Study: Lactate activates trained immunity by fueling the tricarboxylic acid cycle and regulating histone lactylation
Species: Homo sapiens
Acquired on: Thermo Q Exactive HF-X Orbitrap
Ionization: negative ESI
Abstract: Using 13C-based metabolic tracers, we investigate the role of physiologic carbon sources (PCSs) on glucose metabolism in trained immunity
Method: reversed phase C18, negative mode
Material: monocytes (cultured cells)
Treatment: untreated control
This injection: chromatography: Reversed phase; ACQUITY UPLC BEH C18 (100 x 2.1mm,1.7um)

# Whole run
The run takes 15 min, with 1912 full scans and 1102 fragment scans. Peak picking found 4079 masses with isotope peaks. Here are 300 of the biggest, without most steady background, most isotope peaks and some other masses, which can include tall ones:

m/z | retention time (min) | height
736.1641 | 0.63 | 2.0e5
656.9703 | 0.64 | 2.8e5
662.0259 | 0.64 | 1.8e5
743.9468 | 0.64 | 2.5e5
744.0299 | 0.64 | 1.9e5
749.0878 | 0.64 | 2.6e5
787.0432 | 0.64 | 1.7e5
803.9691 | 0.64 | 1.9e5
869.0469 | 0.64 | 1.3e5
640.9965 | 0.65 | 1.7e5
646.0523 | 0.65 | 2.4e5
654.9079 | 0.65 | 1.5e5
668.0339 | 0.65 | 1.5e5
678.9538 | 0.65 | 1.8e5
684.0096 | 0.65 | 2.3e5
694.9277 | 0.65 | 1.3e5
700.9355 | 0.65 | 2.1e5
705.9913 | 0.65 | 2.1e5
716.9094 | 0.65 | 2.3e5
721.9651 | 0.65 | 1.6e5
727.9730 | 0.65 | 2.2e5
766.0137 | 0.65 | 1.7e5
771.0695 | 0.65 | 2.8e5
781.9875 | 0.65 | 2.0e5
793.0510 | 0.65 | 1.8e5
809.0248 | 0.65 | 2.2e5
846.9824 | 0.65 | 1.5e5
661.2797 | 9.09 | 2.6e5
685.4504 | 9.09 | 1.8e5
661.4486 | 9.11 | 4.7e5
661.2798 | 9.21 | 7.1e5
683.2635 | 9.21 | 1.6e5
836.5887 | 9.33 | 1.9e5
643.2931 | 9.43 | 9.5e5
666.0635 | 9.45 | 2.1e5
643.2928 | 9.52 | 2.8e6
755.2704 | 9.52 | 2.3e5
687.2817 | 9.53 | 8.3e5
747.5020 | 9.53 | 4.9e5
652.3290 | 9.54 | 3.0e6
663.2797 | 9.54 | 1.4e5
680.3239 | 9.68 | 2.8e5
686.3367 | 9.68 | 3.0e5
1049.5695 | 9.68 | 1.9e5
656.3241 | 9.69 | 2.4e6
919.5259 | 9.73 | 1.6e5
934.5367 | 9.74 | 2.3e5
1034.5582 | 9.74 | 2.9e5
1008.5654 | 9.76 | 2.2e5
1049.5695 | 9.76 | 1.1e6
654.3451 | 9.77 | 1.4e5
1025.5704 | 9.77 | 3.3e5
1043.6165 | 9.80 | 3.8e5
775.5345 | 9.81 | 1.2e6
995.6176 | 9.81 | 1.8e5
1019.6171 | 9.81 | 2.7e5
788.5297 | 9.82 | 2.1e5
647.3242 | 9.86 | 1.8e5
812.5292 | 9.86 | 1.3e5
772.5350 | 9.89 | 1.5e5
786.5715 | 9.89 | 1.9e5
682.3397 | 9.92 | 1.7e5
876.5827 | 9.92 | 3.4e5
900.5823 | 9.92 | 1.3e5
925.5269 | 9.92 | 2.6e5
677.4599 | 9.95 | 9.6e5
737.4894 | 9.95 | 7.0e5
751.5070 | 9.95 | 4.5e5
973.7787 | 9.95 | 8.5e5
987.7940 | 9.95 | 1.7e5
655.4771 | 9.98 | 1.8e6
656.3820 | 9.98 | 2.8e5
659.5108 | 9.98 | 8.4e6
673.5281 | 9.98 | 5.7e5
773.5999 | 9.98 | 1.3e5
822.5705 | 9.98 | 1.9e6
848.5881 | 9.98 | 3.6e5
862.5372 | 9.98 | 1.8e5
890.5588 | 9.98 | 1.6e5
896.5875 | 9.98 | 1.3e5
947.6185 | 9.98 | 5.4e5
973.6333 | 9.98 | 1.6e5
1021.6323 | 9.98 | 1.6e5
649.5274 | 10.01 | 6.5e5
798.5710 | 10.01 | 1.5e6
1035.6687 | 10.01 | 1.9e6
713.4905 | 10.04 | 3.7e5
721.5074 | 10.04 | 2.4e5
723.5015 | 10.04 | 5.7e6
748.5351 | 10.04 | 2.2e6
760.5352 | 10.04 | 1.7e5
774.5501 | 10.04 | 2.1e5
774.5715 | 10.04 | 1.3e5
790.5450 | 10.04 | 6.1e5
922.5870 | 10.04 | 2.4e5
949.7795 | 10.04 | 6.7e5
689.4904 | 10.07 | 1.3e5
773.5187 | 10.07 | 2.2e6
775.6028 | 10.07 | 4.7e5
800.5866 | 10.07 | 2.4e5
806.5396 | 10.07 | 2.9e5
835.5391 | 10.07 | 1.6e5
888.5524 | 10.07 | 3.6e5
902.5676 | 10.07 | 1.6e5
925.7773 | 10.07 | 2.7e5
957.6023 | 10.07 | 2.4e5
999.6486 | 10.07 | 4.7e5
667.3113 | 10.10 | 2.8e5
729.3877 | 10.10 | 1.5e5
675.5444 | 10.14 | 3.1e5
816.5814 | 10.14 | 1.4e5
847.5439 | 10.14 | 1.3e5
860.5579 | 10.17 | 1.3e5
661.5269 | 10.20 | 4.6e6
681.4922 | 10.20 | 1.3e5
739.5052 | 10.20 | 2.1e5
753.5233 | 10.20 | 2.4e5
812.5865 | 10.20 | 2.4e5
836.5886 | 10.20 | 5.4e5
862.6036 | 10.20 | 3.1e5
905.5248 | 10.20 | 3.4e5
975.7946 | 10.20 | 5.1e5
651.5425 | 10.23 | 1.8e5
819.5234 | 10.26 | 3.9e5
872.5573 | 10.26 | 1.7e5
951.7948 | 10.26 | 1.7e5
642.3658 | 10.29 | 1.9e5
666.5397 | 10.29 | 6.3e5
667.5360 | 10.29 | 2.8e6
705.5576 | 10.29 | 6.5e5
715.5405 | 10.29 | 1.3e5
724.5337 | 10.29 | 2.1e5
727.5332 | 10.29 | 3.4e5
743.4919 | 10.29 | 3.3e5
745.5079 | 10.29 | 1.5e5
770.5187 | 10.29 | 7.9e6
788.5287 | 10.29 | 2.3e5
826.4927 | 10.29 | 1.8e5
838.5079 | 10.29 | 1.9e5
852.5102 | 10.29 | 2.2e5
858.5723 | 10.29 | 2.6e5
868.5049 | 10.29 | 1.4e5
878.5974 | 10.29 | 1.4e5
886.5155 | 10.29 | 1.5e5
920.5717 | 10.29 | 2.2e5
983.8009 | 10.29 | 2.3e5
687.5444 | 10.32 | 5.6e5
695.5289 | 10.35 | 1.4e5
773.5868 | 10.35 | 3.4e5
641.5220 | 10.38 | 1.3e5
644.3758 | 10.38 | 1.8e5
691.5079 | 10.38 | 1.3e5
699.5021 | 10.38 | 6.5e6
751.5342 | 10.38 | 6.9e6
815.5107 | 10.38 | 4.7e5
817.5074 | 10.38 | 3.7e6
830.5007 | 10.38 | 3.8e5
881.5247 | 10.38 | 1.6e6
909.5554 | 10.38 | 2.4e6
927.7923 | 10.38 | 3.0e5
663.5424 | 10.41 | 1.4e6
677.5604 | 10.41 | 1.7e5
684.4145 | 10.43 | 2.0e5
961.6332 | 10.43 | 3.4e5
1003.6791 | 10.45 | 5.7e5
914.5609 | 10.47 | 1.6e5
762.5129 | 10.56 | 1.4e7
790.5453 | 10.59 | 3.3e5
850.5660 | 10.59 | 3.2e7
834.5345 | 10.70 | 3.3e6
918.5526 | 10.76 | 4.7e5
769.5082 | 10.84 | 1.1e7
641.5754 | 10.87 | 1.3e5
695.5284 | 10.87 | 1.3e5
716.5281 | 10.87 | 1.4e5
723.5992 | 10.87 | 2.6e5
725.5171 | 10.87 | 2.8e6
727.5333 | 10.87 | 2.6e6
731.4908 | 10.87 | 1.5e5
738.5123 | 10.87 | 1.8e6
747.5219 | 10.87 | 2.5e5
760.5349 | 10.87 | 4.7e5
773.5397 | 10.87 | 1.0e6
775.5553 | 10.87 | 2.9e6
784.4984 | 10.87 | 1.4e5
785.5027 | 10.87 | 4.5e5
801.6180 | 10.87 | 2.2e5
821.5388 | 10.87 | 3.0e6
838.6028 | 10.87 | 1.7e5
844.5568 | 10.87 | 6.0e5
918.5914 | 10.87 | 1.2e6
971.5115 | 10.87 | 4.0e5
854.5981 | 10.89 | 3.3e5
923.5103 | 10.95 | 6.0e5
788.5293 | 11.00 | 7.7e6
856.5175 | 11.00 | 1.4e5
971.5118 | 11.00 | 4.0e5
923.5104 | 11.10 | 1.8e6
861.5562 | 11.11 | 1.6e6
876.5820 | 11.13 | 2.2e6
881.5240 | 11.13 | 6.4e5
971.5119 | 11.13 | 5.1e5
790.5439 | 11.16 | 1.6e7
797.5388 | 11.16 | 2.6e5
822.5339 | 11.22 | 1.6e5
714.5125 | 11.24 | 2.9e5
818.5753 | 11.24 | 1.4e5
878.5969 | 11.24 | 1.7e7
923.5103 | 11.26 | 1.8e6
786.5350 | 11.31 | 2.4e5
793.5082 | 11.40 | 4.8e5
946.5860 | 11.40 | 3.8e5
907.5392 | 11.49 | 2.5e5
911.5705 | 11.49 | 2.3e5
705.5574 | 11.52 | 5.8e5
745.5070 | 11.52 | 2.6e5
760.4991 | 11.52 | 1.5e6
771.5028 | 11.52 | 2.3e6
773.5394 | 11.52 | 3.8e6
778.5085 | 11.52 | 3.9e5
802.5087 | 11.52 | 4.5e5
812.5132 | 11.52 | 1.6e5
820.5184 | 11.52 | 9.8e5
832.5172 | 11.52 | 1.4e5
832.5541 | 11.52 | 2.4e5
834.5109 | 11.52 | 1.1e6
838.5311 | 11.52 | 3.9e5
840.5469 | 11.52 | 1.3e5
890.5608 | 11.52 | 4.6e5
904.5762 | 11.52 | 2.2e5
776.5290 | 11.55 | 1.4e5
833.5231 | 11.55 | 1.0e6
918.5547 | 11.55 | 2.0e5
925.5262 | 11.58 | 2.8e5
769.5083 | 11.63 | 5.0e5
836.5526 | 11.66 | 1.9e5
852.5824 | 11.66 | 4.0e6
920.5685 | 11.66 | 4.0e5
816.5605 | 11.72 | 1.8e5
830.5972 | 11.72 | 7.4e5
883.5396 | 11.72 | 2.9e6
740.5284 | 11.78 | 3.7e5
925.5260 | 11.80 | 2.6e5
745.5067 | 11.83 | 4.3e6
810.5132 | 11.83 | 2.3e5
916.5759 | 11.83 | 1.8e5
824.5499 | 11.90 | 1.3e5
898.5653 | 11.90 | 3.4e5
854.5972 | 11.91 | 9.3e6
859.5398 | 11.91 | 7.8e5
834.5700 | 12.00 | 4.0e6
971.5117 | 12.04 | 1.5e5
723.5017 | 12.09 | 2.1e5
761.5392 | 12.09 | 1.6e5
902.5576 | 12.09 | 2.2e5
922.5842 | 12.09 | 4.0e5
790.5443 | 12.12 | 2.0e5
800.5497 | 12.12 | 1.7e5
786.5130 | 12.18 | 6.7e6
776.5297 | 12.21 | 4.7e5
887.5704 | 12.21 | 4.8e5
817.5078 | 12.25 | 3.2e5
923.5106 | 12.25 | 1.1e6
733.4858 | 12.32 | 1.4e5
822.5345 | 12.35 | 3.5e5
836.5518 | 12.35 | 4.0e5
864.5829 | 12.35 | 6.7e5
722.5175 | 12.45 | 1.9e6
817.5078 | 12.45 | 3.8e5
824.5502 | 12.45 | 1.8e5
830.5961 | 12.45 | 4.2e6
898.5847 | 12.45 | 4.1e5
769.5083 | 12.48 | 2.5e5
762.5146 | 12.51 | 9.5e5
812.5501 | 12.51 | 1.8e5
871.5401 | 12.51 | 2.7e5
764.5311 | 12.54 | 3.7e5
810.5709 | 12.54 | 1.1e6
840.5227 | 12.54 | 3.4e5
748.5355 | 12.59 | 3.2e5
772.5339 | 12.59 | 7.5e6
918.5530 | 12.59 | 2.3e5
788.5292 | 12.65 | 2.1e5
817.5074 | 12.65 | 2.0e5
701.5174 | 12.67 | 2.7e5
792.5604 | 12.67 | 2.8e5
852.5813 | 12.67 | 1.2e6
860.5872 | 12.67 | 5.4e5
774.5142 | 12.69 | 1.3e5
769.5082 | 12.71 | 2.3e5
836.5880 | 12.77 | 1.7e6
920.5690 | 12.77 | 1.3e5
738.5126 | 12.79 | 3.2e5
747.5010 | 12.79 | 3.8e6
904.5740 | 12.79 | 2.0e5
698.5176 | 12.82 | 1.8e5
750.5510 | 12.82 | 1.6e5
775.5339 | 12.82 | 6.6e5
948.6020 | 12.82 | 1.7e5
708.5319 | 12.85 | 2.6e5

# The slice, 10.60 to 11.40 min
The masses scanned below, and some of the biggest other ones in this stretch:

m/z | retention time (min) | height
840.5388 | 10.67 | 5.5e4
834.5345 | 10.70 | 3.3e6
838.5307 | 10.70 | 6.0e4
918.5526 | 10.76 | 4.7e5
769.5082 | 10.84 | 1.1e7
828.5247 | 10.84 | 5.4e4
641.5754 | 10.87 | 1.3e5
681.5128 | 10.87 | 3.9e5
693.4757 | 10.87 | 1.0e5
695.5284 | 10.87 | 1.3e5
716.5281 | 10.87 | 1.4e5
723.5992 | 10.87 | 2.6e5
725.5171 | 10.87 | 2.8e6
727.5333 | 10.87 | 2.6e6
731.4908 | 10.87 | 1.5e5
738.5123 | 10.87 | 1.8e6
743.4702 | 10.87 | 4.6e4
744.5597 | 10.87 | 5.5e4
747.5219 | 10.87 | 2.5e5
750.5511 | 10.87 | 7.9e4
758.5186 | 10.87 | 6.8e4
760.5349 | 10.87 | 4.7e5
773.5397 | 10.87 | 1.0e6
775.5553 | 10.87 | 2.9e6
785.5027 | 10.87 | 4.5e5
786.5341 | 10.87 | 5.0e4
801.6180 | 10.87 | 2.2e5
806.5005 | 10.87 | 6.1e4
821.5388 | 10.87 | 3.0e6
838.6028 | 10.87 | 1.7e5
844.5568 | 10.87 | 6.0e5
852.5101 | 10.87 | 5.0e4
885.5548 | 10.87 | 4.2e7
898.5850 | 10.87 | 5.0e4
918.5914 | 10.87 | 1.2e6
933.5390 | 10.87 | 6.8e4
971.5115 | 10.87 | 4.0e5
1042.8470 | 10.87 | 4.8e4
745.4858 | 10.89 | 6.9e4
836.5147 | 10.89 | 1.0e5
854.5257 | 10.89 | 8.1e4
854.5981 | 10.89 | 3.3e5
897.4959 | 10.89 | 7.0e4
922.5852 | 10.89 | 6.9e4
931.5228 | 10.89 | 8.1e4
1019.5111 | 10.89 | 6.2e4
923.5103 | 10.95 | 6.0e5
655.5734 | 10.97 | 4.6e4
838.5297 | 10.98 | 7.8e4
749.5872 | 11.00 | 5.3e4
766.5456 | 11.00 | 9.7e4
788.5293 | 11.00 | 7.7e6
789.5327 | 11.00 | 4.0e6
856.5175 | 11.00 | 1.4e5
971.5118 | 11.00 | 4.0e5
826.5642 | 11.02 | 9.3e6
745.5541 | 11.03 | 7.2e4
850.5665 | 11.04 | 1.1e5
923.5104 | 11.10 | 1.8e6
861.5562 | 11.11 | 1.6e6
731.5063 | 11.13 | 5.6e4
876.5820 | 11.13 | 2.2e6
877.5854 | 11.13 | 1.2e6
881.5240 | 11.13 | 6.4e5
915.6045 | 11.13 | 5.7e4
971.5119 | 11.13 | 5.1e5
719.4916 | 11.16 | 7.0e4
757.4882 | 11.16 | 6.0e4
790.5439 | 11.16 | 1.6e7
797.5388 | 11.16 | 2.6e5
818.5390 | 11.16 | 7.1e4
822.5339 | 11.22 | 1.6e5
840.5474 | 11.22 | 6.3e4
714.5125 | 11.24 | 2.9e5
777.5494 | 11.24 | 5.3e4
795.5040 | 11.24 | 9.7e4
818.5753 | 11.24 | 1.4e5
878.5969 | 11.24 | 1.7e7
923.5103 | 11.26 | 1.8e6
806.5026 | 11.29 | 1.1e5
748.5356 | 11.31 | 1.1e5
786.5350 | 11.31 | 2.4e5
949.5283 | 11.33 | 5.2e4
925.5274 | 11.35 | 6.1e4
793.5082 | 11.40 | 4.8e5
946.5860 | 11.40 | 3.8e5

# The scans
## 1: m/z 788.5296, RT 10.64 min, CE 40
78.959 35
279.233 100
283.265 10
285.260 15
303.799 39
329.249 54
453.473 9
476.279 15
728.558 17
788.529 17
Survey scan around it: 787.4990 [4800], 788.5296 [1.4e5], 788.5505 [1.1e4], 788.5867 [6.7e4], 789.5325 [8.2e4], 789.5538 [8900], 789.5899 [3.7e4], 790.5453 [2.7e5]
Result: Likely formula C45H76NO8P ([M-H]-, ion C45H75NO8P-). Confidence 0.92.
Fragment ions:
78.959 O3P-
279.233 C18H31O2-
283.265 C18H35O2-
285.260 C21H33-
329.249 C22H33O2-
476.279 C23H43NO7P-
788.529 precursor

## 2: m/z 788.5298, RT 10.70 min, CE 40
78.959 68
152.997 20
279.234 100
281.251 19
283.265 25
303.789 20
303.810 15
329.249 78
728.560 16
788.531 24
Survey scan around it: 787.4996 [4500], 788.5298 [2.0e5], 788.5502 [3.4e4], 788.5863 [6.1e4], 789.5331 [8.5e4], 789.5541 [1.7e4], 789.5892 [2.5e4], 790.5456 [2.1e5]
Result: Likely formula C45H76NO8P ([M-H]-, ion C45H75NO8P-). Confidence 0.95.
Fragment ions:
78.959 O3P-
152.997 C3H6O5P-
279.234 C18H31O2-
283.265 C18H35O2-
329.249 C22H33O2-
788.531 precursor

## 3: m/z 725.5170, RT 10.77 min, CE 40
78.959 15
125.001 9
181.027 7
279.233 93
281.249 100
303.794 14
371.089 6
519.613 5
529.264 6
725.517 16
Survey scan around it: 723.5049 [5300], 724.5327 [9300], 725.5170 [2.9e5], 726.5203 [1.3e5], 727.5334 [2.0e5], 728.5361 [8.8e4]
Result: Likely formula C41H75O8P ([M-H]-, ion C41H74O8P-). This scan alone may not settle the call. Confidence 0.84.
Fragment ions:
78.959 O3P-
125.001 C2H6O4P-
181.027 C5H10O5P-
279.233 C18H31O2-
281.249 C18H33O2-
725.517 precursor
Chance of each structure for C41H75O8P [M-H]-:
CCCCCC=CCC=CCCCCCCCC(=O)OCC(COP(=O)(O)OCC)OC(=O)CCCCCCCC=CCCCCCCCC (in silico) 0.08
other 0.92

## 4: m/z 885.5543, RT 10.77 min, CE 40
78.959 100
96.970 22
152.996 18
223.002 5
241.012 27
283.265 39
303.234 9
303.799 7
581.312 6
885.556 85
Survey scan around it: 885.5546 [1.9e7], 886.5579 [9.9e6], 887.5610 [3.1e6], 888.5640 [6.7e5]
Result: [M-H]- of PI 18:0_20:4, C47H83O13P (rule-based lipid annotation).
Fragment ions:
78.959 O3P-
96.970 H2O4P-
152.996 C3H6O5P-
223.002 C6H8O7P-
241.012 C6H10O8P-
283.265 C18H35O2-
303.234 C20H31O2-
581.312 C27H50O11P-
885.556 precursor

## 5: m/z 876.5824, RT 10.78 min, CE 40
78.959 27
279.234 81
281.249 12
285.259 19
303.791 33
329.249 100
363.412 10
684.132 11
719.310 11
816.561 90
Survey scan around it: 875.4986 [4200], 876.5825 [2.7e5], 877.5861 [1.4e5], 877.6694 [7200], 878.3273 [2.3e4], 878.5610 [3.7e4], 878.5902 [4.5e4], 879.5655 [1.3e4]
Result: Fragments are those of a phosphatidylcholine. Mass fits PC 18:2_22:5, C48H82NO8P, as [M+HCOO]-. Double-bond positions are not determined.
Fragment ions:
78.959 O3P-
279.234 C18H31O2-
281.249 C18H33O2-
285.259 C21H33-
329.249 C22H33O2-

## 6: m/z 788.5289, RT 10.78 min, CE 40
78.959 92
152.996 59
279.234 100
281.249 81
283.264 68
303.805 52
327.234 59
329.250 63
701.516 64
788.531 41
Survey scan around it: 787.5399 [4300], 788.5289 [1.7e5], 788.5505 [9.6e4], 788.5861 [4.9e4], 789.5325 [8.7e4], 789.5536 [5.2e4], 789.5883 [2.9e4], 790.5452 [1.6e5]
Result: Level 3: PE 40:7 | C45H76NO8P | [M-H]-. Sum composition; the individual chains are not resolved.
Fragment ions:
78.959 O3P-
152.996 C3H6O5P-
279.234 C18H31O2-
281.249 C18H33O2-
283.264 C18H35O2-
327.234 C22H31O2-
329.250 C22H33O2-
788.531 precursor

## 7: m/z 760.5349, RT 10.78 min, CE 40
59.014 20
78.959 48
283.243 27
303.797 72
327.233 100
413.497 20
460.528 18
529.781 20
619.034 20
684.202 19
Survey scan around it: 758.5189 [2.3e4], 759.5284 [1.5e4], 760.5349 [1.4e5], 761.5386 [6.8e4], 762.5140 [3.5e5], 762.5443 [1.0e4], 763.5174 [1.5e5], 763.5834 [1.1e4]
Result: Ion formula C44H75NO7P-; adduct and structure open. This scan alone may not settle the call.

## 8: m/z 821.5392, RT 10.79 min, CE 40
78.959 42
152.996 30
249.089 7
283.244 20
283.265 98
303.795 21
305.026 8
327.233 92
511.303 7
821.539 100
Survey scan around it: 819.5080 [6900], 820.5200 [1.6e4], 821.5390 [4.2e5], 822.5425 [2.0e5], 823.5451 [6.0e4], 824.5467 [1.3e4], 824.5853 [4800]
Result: PG 18:0_22:6, C46H79O10P, [M-H]-; phosphatidylglycerol (or its isomer BMP) by its class-specific fragments. Chain lengths come from the fragments; sn-positions and double-bond positions are open.
Fragment ions:
78.959 O3P-
152.996 C3H6O5P-
249.089 C10H18O5P-
283.244 C21H31-
283.265 C18H35O2-
327.233 C22H31O2-
511.303 C24H48O9P-
821.539 precursor

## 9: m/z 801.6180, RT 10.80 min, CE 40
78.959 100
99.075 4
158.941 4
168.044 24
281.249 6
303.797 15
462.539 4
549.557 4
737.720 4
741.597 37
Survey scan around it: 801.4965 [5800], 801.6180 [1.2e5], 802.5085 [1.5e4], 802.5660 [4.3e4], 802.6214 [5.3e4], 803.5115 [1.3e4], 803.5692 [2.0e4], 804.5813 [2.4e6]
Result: Level 3: SM 38:2;O2 | C43H85N2O6P | [M+HCOO]-. Sum composition; the individual chains are not resolved.
Fragment ions:
78.959 O3P-
168.044 C4H11NO4P-
281.249 C18H33O2-

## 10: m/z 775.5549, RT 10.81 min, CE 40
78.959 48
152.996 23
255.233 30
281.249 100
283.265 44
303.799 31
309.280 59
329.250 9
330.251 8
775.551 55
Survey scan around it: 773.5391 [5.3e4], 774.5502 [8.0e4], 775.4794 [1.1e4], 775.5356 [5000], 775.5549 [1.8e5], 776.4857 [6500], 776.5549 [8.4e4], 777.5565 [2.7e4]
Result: Fragments are those of a phosphatidylglycerol (or its isomer BMP). Mass fits PG 36:1, C42H81O10P, as [M-H]-. Only the total of carbons and double bonds is known.
Fragment ions:
78.959 O3P-
152.996 C3H6O5P-
255.233 C16H31O2-
281.249 C18H33O2-
283.265 C18H35O2-
309.280 C20H37O2-
329.250 C22H33O2-
775.551 precursor

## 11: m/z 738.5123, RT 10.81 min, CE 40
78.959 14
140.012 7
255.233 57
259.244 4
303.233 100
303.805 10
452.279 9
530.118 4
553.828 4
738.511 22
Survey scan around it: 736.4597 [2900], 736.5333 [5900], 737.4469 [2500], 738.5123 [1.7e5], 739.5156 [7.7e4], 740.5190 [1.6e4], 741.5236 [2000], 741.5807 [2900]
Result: PE 16:0_20:4, C41H74NO8P, [M-H]-; phosphatidylethanolamine by its class-specific fragments. Double-bond positions are not determined.
Fragment ions:
78.959 O3P-
140.012 C2H7NO4P-
255.233 C16H31O2-
303.233 C20H31O2-
452.279 C21H43NO7P-
738.511 precursor

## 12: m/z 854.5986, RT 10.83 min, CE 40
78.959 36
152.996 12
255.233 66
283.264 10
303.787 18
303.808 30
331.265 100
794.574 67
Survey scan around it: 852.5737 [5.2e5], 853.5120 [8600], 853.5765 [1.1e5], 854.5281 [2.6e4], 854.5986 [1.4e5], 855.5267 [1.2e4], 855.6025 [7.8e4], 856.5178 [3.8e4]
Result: Lipid: PC 16:0_22:4 (C46H84NO8P, [M+HCOO]-).
Fragment ions:
78.959 O3P-
152.996 C3H6O5P-
255.233 C16H31O2-
283.264 C18H35O2-
331.265 C22H35O2-
794.574 C45H81NO8P- loss of C2H4O2

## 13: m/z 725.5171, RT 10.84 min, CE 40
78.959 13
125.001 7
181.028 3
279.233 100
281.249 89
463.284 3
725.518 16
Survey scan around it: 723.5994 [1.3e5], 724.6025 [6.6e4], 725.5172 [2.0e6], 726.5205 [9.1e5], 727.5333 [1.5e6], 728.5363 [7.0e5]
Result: Likely formula C41H75O8P ([M-H]-, ion C41H74O8P-). Confidence 0.90. Class: Glycerophospholipids.
Fragment ions:
78.959 O3P-
125.001 C2H6O4P-
279.233 C18H31O2-
281.249 C18H33O2-
725.518 precursor
Chance of each structure for C41H75O8P [M-H]-:
CCCCCC=CCC=CCCCCCCCC(=O)OCC(COP(=O)(O)OCC)OC(=O)CCCCCCCC=CCCCCCCCC (in silico) 0.09
other 0.91

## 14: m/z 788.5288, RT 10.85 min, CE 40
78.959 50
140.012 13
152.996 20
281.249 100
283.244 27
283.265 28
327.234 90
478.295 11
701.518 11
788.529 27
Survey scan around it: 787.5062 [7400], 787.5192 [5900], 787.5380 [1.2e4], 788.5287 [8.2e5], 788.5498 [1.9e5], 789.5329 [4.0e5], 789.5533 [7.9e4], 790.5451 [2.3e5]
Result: PE 18:1_22:6, C45H76NO8P, [M-H]-; phosphatidylethanolamine by its class-specific fragments. Chain lengths come from the fragments; sn-positions and double-bond positions are open.
Fragment ions:
78.959 O3P-
140.012 C2H7NO4P-
152.996 C3H6O5P-
281.249 C18H33O2-
283.244 C21H31-
283.265 C18H35O2-
327.234 C22H31O2-
701.518 C42H72NO5P-•
788.529 precursor

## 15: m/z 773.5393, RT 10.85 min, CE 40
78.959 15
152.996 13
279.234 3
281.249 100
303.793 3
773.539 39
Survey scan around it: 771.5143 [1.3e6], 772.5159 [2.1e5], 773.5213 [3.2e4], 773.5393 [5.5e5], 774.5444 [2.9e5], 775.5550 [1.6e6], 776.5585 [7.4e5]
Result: [M-H]- of PG 18:1_18:1, C42H79O10P (rule-based lipid annotation). Chain lengths come from the fragments; sn-positions and double-bond positions are open.
Fragment ions:
78.959 O3P-
152.996 C3H6O5P-
281.249 C18H33O2-
773.539 precursor

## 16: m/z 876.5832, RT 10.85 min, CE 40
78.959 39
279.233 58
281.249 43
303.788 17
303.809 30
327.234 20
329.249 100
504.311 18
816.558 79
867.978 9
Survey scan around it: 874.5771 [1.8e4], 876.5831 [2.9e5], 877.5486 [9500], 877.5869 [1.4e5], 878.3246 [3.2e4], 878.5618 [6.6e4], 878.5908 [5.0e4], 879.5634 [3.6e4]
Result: PC 40:7, C48H82NO8P, [M+HCOO]-; phosphatidylcholine by its class-specific fragments.
Fragment ions:
78.959 O3P-
279.233 C18H31O2-
281.249 C18H33O2-
327.234 C22H31O2-
329.249 C22H33O2-
504.311 C25H47NO7P-
816.558 C47H79NO8P- loss of C2H4O2

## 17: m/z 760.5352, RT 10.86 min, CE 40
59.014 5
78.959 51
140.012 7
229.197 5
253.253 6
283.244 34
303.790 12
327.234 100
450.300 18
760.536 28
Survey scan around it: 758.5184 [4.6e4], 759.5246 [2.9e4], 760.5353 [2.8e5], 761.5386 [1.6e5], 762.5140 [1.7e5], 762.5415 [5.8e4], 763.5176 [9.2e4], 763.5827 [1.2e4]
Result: Likely formula C44H76NO7P ([M-H]-, ion C44H75NO7P-). Confidence 0.98. Class: Glycerophospholipids.
Fragment ions:
59.014 C2H3O2-
78.959 O3P-
140.012 C2H7NO4P-
229.197 C17H25-
283.244 C21H31-
327.234 C22H31O2-
450.300 C22H45NO6P-
760.536 precursor

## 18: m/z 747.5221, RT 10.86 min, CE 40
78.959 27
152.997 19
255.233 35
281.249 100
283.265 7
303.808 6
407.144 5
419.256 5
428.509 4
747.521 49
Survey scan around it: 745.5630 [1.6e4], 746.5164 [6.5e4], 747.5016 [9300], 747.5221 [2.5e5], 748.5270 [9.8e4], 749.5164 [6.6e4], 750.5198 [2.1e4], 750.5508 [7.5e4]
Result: Lipid: PG 16:0_18:1 (C40H77O10P, [M-H]-). Double-bond positions are not determined.
Fragment ions:
78.959 O3P-
152.997 C3H6O5P-
255.233 C16H31O2-
281.249 C18H33O2-
283.265 C18H35O2-
419.256 C21H40O6P-
747.521 precursor

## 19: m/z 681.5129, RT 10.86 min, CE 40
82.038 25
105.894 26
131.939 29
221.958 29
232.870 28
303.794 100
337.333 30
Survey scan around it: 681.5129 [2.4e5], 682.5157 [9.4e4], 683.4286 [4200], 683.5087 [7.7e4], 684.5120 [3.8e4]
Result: Likely inorganic or metal-containing ion. Confidence 0.65.

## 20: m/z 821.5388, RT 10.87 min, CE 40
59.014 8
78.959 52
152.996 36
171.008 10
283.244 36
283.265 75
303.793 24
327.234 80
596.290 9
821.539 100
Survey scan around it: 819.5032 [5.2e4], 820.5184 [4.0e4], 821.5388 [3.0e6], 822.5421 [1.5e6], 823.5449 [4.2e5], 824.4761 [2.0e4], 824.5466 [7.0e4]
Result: Level 3: PG 18:0_22:6 | C46H79O10P | [M-H]-. Chain lengths come from the fragments; sn-positions and double-bond positions are open.
Fragment ions:
59.014 C2H3O2-
78.959 O3P-
152.996 C3H6O5P-
171.008 C3H8O6P-
283.244 C21H31-
283.265 C18H35O2-
327.234 C22H31O2-
821.539 precursor

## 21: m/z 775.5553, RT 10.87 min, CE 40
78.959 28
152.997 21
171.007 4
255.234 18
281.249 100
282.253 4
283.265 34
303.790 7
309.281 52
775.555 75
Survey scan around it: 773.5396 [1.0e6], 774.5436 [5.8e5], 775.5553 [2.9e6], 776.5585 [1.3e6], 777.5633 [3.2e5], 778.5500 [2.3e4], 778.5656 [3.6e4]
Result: Level 3: PG 36:1 | C42H81O10P | [M-H]-. Sum composition; the individual chains are not resolved.
Fragment ions:
78.959 O3P-
152.997 C3H6O5P-
171.007 C3H8O6P-
255.234 C16H31O2-
281.249 C18H33O2-
283.265 C18H35O2-
309.281 C20H37O2-
775.555 precursor

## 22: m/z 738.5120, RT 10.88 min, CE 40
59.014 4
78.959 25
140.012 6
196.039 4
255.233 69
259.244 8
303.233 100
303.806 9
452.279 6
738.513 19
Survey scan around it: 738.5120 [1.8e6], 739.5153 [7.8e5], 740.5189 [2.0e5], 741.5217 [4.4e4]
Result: [M-H]- of PE 16:0_20:4, C41H74NO8P (rule-based lipid annotation). Chain lengths come from the fragments; sn-positions and double-bond positions are open.
Fragment ions:
59.014 C2H3O2-
78.959 O3P-
140.012 C2H7NO4P-
196.039 C5H11NO5P-
255.233 C16H31O2-
259.244 C19H31-
303.233 C20H31O2-
452.279 C21H43NO7P-
738.513 precursor

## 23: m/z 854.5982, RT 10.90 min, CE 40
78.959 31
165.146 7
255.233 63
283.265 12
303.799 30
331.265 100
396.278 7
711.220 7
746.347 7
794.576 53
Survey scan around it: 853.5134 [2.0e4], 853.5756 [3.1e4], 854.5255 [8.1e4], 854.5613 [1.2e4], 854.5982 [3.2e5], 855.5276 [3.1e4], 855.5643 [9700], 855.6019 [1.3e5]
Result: Level 3: PC 16:0_22:4 | C46H84NO8P | [M+HCOO]-. Chain lengths come from the fragments; sn-positions and double-bond positions are open.
Fragment ions:
78.959 O3P-
255.233 C16H31O2-
283.265 C18H35O2-
331.265 C22H35O2-
396.278 C22H38NO5-
794.576 C45H81NO8P- loss of C2H4O2

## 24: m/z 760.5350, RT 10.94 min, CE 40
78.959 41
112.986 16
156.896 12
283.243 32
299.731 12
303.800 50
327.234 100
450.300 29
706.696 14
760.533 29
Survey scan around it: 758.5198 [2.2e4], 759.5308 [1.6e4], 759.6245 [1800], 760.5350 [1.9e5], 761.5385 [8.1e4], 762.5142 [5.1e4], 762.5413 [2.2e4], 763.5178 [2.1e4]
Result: Tentative composition C44H75NO7P-. Confidence 0.88. Class: Glycerophospholipids.
Fragment ions:
78.959 O3P-
283.243 C21H31-
327.234 C22H31O2-
450.300 C22H45NO6P-
760.533 precursor

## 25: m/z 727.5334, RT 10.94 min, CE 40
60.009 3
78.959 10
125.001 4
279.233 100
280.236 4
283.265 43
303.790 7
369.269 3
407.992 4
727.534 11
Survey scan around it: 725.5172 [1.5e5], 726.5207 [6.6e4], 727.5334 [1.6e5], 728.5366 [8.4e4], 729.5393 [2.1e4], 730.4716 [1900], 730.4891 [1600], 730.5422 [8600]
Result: Tentative composition C41H76O8P-. This ion alone may not settle the call. Confidence 0.90.
Fragment ions:
78.959 O3P-
125.001 C2H6O4P-
279.233 C18H31O2-
283.265 C18H35O2-
727.534 precursor

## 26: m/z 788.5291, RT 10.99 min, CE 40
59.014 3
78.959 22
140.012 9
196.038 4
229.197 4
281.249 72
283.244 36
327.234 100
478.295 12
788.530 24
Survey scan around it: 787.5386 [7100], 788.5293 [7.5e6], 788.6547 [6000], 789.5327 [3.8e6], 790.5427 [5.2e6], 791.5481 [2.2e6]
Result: Level 3: PE 18:1_22:6 | C45H76NO8P | [M-H]-.
Fragment ions:
78.959 O3P-
140.012 C2H7NO4P-
196.038 C5H11NO5P-
229.197 C17H25-
281.249 C18H33O2-
283.244 C21H31-
327.234 C22H31O2-
788.530 precursor

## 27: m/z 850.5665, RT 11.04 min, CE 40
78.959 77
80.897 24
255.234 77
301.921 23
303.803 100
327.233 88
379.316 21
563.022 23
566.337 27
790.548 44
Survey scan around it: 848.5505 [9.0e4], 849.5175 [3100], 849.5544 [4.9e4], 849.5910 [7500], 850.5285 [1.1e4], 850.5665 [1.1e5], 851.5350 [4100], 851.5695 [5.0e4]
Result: Ion formula C47H81NO10P-; adduct and structure open.

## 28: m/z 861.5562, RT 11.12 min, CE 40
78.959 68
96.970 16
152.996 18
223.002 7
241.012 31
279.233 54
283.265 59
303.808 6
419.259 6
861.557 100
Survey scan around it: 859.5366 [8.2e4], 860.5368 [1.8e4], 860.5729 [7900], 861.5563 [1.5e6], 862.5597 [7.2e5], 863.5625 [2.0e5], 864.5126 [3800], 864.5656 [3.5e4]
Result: The fragments point to phosphatidylinositol: PI 18:0_18:2, C45H83O13P, [M-H]-. Chain lengths come from the fragments; sn-positions and double-bond positions are open.
Fragment ions:
78.959 O3P-
96.970 H2O4P-
152.996 C3H6O5P-
223.002 C6H8O7P-
241.012 C6H10O8P-
279.233 C18H31O2-
283.265 C18H35O2-
861.557 precursor

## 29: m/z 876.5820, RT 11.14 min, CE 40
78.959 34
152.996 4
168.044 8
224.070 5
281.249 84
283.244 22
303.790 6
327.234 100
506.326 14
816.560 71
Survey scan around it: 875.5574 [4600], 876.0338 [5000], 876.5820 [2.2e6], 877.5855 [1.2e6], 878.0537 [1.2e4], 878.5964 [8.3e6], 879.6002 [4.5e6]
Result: Lipid: PC 18:1_22:6 (C48H82NO8P, [M+HCOO]-).
Fragment ions:
78.959 O3P-
168.044 C4H11NO4P-
224.070 C7H15NO5P-
281.249 C18H33O2-
283.244 C21H31-
327.234 C22H31O2-
506.326 C25H49NO7P-
816.560 C47H79NO8P- loss of C2H4O2

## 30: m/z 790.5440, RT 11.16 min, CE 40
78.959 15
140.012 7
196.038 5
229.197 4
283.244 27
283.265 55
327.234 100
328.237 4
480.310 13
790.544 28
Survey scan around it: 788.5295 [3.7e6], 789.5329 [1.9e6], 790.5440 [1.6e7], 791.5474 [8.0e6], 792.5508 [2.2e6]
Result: The fragments point to phosphatidylethanolamine: PE 18:0_22:6, C45H78NO8P, [M-H]-. Chain lengths come from the fragments; sn-positions and double-bond positions are open.
Fragment ions:
78.959 O3P-
140.012 C2H7NO4P-
196.038 C5H11NO5P-
229.197 C17H25-
283.244 C21H31-
283.265 C18H35O2-
327.234 C22H31O2-
480.310 C23H47NO7P-
790.544 precursor

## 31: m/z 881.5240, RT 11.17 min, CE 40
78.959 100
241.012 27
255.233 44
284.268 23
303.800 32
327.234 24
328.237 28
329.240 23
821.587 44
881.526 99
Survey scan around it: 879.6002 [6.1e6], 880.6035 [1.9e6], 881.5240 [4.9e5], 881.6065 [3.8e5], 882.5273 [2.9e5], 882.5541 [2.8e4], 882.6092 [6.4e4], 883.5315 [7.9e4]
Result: phosphatidylinositol; PI 16:0_22:6; C47H79O13P; [M-H]-. Chain lengths come from the fragments; sn-positions and double-bond positions are open.
Fragment ions:
78.959 O3P-
241.012 C6H10O8P-
255.233 C16H31O2-
327.234 C22H31O2-
881.526 precursor

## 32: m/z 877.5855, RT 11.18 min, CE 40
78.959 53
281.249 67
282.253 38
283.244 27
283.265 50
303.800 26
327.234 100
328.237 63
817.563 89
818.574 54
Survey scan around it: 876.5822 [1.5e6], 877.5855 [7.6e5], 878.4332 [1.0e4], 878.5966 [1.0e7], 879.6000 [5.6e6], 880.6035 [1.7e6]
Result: Lipid PC 40:7 (C48H82NO8P, [M+HCOO]-); chains and positions are not fixed. What was isolated is the M+1 isotope of that ion. Confidence 0.92.

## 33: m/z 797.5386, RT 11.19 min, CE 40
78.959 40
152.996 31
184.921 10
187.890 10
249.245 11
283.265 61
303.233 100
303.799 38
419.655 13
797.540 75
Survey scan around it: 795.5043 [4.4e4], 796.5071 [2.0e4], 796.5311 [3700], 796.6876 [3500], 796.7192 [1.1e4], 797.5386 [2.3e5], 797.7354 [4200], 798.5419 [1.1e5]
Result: The fragments point to phosphatidylglycerol (or its isomer BMP): PG 18:0_20:4, C44H79O10P, [M-H]-.
Fragment ions:
78.959 O3P-
152.996 C3H6O5P-
283.265 C18H35O2-
303.233 C20H31O2-
797.540 precursor

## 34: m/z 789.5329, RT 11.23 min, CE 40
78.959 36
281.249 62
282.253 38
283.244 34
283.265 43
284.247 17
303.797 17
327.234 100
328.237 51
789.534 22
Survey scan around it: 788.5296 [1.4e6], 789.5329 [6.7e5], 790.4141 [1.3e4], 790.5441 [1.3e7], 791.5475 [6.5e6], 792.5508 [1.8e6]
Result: Lipid PE 40:7 (C45H76NO8P, [M-H]-); chains and positions are not fixed. What was isolated is the M+1 isotope of that ion. Confidence 0.93.

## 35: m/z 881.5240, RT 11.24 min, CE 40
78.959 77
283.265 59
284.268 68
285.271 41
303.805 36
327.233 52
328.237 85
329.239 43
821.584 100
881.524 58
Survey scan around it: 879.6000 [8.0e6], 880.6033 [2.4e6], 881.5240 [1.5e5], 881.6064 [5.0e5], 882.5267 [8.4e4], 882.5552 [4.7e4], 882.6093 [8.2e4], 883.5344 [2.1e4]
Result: Tentative composition C47H78O13P-. The spectrum may be mixed.

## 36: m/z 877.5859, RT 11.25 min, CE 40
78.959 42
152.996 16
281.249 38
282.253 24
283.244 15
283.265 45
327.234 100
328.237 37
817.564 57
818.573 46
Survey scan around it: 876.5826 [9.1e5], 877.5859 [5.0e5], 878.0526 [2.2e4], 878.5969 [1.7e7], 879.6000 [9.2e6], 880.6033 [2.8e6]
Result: Lipid PC 40:7 (C48H82NO8P, [M+HCOO]-); chains and positions are not fixed. What was isolated is the M+1 isotope of that ion. Confidence 0.92.

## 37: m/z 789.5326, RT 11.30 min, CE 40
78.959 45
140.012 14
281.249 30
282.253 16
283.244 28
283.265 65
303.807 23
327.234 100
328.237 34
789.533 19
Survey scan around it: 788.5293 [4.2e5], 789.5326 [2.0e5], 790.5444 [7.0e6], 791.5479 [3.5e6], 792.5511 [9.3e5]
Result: Lipid PE 40:7 (C45H76NO8P, [M-H]-); chains and positions are not fixed. What was isolated is the M+1 isotope of that ion. Confidence 0.93.

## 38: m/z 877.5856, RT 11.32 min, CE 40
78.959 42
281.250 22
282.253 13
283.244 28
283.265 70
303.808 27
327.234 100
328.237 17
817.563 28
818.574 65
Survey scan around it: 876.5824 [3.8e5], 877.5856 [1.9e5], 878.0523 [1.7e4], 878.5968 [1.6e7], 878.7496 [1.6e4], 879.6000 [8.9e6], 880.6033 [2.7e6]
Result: Lipid PC 40:7 (C48H82NO8P, [M+HCOO]-); chains and positions are not fixed. What was isolated is the M+1 isotope of that ion. Confidence 0.91.

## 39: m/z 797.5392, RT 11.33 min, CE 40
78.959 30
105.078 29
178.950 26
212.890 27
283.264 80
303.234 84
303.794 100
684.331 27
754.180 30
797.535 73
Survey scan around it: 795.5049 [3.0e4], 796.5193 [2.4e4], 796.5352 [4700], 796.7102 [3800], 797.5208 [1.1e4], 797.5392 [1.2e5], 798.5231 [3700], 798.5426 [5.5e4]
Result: Tentative composition C44H78O10P-. Some main peaks are unassigned, so the spectrum may be mixed.

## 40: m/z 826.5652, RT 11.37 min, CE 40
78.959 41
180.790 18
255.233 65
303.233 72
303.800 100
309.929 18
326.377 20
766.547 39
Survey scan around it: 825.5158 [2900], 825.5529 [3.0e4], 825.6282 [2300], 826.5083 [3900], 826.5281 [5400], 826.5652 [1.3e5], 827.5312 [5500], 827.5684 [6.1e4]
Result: Ion formula C45H81NO10P-; adduct and structure open.

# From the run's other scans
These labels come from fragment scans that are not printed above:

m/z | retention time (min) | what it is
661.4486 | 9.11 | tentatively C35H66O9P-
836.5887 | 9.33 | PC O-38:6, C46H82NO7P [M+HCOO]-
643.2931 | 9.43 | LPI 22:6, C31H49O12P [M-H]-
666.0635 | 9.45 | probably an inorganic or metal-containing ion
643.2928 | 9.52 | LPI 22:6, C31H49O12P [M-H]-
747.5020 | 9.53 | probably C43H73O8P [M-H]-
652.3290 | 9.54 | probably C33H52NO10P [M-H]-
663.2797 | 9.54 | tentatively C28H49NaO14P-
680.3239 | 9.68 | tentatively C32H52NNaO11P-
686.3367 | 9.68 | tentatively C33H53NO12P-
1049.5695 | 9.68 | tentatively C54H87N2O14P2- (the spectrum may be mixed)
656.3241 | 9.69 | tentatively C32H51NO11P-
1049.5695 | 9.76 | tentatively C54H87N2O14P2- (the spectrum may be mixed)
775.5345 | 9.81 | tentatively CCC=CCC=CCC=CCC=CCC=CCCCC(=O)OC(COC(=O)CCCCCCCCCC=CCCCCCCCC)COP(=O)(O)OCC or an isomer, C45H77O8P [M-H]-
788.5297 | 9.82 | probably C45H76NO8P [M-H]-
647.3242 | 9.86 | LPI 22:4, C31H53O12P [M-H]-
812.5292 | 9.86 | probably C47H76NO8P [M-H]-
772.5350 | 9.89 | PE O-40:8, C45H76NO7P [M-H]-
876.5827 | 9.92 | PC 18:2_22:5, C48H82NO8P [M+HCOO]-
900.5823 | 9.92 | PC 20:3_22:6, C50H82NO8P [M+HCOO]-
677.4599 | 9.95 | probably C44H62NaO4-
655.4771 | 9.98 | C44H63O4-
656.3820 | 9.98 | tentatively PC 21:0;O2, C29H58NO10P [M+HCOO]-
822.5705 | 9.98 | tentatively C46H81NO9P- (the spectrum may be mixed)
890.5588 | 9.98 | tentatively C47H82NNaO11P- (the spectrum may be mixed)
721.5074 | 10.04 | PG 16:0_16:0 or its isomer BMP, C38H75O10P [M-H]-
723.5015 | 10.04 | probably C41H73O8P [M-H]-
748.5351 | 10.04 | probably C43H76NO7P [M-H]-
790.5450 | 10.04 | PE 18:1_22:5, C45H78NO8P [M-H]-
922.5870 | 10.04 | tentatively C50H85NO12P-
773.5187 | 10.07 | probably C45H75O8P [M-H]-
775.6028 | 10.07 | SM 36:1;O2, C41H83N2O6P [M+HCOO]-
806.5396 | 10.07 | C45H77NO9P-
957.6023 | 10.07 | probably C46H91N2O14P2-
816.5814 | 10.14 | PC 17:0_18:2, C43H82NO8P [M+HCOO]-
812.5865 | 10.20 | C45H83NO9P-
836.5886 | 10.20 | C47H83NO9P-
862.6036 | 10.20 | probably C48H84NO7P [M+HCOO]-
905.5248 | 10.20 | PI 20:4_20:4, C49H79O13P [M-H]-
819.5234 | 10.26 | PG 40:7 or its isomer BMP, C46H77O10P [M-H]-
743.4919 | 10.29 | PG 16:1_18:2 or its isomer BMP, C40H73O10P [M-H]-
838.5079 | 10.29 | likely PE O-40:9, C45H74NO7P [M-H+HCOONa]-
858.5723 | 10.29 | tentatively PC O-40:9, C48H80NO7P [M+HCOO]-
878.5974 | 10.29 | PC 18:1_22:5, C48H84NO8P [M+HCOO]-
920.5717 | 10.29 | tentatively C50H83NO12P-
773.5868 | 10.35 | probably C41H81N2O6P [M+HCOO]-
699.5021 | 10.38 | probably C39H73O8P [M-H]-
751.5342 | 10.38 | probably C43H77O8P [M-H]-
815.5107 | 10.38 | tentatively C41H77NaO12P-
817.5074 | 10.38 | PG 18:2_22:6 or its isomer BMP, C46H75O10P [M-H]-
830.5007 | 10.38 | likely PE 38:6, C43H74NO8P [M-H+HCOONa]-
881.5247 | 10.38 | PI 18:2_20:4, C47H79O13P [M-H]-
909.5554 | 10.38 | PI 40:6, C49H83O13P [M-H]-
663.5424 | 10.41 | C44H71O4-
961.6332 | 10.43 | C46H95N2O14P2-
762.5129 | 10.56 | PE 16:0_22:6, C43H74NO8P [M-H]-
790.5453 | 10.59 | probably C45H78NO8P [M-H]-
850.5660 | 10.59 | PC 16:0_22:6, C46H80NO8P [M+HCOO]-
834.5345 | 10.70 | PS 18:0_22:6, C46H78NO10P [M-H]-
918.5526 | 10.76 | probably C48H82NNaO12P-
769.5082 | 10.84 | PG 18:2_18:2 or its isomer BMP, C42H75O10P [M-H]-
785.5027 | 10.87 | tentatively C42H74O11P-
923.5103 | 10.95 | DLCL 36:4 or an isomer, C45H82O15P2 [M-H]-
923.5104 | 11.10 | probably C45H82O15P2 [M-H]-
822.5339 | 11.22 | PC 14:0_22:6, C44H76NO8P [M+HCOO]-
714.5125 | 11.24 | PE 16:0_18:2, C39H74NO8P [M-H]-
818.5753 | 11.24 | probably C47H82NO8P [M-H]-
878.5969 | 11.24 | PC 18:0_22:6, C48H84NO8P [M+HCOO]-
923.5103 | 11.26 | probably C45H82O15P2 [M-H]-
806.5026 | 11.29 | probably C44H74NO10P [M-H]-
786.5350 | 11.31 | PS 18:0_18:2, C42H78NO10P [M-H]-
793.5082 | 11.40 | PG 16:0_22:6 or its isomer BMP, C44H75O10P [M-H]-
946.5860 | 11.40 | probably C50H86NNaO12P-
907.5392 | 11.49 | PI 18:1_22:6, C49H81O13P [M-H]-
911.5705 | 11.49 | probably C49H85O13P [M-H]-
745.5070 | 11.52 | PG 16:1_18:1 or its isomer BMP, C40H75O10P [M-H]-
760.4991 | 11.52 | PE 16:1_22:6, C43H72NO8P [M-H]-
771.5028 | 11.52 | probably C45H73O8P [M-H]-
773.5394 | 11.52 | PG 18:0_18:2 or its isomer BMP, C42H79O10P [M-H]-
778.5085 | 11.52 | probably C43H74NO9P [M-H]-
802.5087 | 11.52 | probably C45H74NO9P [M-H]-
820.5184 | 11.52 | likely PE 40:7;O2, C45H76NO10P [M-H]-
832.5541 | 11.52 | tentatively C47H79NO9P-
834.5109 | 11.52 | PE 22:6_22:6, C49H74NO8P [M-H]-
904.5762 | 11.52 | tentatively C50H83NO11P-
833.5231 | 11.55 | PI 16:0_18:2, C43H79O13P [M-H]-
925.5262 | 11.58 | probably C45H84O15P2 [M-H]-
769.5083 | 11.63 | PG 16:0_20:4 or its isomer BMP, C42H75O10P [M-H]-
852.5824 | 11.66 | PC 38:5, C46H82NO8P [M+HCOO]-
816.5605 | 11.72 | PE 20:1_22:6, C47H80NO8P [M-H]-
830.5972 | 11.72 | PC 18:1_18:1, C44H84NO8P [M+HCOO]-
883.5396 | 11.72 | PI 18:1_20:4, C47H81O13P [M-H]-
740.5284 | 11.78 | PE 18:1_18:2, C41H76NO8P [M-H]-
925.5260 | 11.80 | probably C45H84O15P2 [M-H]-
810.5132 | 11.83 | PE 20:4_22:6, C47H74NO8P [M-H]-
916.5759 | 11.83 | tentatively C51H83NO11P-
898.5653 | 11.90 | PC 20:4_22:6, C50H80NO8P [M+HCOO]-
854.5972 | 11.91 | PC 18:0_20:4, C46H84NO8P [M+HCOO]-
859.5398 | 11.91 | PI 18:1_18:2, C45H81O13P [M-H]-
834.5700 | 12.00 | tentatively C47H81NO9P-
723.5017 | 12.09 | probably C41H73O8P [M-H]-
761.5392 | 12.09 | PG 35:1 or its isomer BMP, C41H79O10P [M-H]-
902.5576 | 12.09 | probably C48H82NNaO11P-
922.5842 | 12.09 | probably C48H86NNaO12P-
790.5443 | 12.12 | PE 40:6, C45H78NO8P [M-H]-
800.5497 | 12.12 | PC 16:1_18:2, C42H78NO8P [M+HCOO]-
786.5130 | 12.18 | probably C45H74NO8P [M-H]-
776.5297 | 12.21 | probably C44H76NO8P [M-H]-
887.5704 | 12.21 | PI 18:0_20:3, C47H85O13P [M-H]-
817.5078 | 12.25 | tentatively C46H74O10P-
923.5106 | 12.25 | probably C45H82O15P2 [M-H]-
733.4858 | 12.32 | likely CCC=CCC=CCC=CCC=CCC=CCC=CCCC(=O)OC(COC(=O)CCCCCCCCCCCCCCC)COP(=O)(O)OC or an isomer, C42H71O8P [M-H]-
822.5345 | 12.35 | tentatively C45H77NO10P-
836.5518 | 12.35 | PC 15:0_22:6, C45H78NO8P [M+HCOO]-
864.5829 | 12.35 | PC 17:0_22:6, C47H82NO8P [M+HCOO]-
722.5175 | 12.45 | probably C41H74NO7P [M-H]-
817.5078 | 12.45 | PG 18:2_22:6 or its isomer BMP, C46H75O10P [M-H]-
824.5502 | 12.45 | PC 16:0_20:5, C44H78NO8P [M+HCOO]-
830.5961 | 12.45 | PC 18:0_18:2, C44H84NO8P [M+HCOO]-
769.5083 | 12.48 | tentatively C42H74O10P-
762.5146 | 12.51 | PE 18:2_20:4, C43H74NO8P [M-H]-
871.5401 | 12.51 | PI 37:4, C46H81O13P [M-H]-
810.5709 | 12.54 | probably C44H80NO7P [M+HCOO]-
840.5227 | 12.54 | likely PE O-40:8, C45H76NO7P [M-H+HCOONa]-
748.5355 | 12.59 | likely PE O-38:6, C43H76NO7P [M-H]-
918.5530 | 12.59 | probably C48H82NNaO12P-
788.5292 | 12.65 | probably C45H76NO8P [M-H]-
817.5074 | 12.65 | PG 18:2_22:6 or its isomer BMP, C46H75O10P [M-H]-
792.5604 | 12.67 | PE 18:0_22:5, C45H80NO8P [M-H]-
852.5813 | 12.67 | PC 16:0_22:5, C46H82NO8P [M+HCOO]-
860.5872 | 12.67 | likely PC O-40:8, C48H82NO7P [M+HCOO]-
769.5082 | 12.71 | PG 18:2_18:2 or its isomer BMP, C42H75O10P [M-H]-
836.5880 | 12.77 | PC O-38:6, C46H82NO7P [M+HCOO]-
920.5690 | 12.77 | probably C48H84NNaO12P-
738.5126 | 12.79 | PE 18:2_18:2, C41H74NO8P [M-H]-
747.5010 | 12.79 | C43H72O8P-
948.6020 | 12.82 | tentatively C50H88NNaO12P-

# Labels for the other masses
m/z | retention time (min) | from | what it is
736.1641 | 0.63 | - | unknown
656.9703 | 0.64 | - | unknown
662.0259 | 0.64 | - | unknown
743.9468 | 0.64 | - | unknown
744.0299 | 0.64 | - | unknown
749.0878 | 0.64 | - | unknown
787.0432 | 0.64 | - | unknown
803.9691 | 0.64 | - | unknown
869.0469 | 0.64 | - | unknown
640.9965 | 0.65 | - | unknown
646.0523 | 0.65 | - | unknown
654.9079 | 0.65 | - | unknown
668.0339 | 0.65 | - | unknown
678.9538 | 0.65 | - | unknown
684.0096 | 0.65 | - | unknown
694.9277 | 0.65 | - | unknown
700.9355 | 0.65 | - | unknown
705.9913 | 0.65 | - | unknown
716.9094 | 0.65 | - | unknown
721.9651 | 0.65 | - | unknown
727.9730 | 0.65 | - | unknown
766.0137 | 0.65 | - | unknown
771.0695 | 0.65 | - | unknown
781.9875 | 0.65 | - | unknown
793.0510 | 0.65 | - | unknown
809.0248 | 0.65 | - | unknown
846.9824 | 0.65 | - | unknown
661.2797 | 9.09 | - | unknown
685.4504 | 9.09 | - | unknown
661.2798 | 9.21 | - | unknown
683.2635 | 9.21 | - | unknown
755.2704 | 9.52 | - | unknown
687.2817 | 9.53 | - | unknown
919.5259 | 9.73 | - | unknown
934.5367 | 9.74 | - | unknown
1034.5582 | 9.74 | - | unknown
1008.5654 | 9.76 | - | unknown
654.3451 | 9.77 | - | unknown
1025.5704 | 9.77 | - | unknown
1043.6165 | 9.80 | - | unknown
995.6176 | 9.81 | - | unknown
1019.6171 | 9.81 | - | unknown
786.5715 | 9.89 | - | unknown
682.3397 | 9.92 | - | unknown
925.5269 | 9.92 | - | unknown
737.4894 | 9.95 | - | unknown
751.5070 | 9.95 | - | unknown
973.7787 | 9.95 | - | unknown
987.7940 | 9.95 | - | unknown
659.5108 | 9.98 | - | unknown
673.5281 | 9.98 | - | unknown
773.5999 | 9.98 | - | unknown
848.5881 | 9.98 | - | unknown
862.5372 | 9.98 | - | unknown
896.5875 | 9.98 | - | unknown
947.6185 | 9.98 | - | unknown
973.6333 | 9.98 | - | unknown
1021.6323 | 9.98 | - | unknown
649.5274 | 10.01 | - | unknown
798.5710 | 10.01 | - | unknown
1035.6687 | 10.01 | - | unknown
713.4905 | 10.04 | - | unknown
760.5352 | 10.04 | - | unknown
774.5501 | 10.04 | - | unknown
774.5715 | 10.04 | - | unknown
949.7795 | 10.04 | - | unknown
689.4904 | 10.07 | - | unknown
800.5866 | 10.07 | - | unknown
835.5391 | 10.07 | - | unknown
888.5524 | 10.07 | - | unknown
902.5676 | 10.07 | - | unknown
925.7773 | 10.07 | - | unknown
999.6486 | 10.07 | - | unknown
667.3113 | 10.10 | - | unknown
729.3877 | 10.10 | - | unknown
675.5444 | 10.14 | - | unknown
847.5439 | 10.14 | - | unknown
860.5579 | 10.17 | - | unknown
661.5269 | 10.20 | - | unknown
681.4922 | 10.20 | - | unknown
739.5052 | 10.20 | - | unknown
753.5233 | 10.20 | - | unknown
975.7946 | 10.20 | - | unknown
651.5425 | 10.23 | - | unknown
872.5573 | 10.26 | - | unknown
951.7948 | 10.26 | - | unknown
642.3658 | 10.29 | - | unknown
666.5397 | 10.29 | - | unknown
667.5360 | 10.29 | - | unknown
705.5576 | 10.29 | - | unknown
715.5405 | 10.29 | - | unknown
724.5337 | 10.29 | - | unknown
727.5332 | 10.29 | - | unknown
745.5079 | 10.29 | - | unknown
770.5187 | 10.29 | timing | probably [M-H]- of the molecule that gives 838.5079 (likely PE O-40:9)
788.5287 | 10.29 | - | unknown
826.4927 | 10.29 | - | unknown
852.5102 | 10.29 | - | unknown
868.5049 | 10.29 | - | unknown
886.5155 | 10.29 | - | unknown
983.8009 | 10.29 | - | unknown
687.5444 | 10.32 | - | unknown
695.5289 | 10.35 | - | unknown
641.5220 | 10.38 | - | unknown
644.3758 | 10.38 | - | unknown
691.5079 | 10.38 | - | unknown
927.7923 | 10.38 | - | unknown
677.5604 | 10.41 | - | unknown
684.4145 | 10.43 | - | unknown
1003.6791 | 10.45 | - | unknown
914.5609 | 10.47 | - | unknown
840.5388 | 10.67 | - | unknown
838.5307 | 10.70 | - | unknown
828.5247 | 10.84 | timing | probably [M-H+HCOONa]- of the molecule that gives 760.5349 (C44H76NO7P)
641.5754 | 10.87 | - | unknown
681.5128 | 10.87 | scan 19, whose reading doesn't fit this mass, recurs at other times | unknown (perhaps background, or a peak's tail)
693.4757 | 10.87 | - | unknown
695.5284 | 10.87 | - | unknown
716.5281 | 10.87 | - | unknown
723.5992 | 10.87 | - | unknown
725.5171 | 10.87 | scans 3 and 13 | probably C41H75O8P [M-H]-
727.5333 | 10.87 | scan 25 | tentatively C41H76O8P-
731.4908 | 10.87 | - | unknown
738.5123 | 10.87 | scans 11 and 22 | PE 16:0_20:4, C41H74NO8P [M-H]-
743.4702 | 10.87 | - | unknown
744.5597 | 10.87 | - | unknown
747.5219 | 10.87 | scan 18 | PG 16:0_18:1 or its isomer BMP, C40H77O10P [M-H]-
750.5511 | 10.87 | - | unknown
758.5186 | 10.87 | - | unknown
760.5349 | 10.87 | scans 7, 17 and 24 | probably C44H76NO7P [M-H]-
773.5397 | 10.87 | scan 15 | PG 18:1_18:1 or its isomer BMP, C42H79O10P [M-H]-
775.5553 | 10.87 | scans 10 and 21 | PG 36:1 or its isomer BMP, C42H81O10P [M-H]-
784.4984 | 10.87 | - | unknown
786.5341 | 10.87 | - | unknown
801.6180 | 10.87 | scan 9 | SM 38:2;O2, C43H85N2O6P [M+HCOO]-
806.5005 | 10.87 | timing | probably [M-H+HCOONa]- of the molecule that gives 738.5123 (PE 16:0_20:4)
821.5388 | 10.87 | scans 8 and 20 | PG 18:0_22:6 or its isomer BMP, C46H79O10P [M-H]-
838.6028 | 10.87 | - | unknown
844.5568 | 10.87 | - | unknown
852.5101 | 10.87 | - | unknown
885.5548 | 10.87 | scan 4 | PI 18:0_20:4, C47H83O13P [M-H]-
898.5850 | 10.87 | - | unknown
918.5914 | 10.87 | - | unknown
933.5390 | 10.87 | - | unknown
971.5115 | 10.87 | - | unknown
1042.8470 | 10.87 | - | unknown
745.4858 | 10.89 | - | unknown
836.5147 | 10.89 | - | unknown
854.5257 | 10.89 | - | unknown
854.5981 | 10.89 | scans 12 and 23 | PC 16:0_22:4, C46H84NO8P [M+HCOO]-
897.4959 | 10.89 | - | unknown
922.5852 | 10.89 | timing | probably [M+HCOO+HCOONa]- of the molecule that gives 854.5981 (PC 16:0_22:4)
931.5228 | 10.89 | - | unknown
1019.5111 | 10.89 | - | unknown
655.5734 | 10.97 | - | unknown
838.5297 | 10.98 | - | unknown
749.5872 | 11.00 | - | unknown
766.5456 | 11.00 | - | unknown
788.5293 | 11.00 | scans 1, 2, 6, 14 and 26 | PE 40:7, C45H76NO8P [M-H]-
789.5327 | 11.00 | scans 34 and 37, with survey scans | probably an isotope peak of 788.5293
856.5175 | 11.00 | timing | probably [M-H+HCOONa]- of the molecule that gives 788.5293 (PE 40:7)
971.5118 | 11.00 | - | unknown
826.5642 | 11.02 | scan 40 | probably C45H81NO10P-
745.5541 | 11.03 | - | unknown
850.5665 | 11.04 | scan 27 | probably C47H81NO10P-
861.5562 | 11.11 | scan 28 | PI 18:0_18:2, C45H83O13P [M-H]-
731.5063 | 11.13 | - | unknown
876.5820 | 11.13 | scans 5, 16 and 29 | PC 18:2_22:5, C48H82NO8P [M+HCOO]-
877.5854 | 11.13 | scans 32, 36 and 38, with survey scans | probably an isotope peak of 876.5820
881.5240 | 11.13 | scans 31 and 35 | PI 16:0_22:6, C47H79O13P [M-H]-
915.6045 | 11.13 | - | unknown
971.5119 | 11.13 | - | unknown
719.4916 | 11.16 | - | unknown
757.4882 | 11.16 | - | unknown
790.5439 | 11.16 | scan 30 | PE 18:0_22:6, C45H78NO8P [M-H]-
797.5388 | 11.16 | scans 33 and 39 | PG 18:0_20:4 or its isomer BMP, C44H79O10P [M-H]-
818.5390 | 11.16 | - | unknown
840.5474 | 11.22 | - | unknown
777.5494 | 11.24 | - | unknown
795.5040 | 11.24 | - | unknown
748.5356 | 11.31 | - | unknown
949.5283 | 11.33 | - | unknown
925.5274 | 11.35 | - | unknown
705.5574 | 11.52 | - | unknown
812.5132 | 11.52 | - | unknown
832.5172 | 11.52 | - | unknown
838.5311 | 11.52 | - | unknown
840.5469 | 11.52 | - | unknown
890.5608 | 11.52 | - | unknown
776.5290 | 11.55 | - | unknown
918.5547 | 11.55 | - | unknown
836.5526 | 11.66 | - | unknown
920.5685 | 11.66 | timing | probably [M+HCOO+HCOONa]- of the molecule that gives 852.5824 (PC 38:5)
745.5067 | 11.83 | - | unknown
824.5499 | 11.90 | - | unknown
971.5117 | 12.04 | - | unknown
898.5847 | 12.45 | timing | probably [M+HCOO+HCOONa]- of the molecule that gives 830.5961 (PC 18:0_18:2)
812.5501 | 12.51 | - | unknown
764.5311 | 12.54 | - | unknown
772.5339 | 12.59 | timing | probably [M-H]- of the molecule that gives 840.5227 (likely PE O-40:8)
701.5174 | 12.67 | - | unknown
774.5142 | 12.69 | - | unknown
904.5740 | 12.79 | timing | probably [M+HCOO+HCOONa]- of the molecule that gives 836.5880 (PC O-38:6)
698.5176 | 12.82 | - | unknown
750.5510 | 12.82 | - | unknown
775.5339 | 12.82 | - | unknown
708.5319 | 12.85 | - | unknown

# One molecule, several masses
- At 10.29 min, 2 masses probably come from one molecule, likely PE O-40:9 (C45H74NO7P): 838.5079 [M-H+HCOONa]- and 770.5187 [M-H]-.
- At 10.87 min, 2 masses probably come from one molecule, PE 16:0_20:4 (C41H74NO8P): 738.5123 [M-H]- and 806.5005 [M-H+HCOONa]-.
- At 10.87 min, 2 masses probably come from one molecule, C44H76NO7P: 760.5349 [M-H]- and 828.5247 [M-H+HCOONa]-.
- At 10.89 min, 2 masses probably come from one molecule, PC 16:0_22:4 (C46H84NO8P): 854.5981 [M+HCOO]- and 922.5852 [M+HCOO+HCOONa]-.
- At 11.00 min, 2 masses probably come from one molecule, PE 40:7 (C45H76NO8P): 788.5293 [M-H]- and 856.5175 [M-H+HCOONa]-.
- At 11.66 min, 2 masses probably come from one molecule, PC 38:5 (C46H82NO8P): 852.5824 [M+HCOO]- and 920.5685 [M+HCOO+HCOONa]-.
- At 12.45 min, 2 masses probably come from one molecule, PC 18:0_18:2 (C44H84NO8P): 830.5961 [M+HCOO]- and 898.5847 [M+HCOO+HCOONa]-.
- At 12.54 min, 2 masses probably come from one molecule, likely PE O-40:8 (C45H76NO7P): 840.5227 [M-H+HCOONa]- and 772.5339 [M-H]-.
- At 12.77 min, 2 masses probably come from one molecule, PC O-38:6 (C46H82NO7P): 836.5880 [M+HCOO]- and 904.5740 [M+HCOO+HCOONa]-.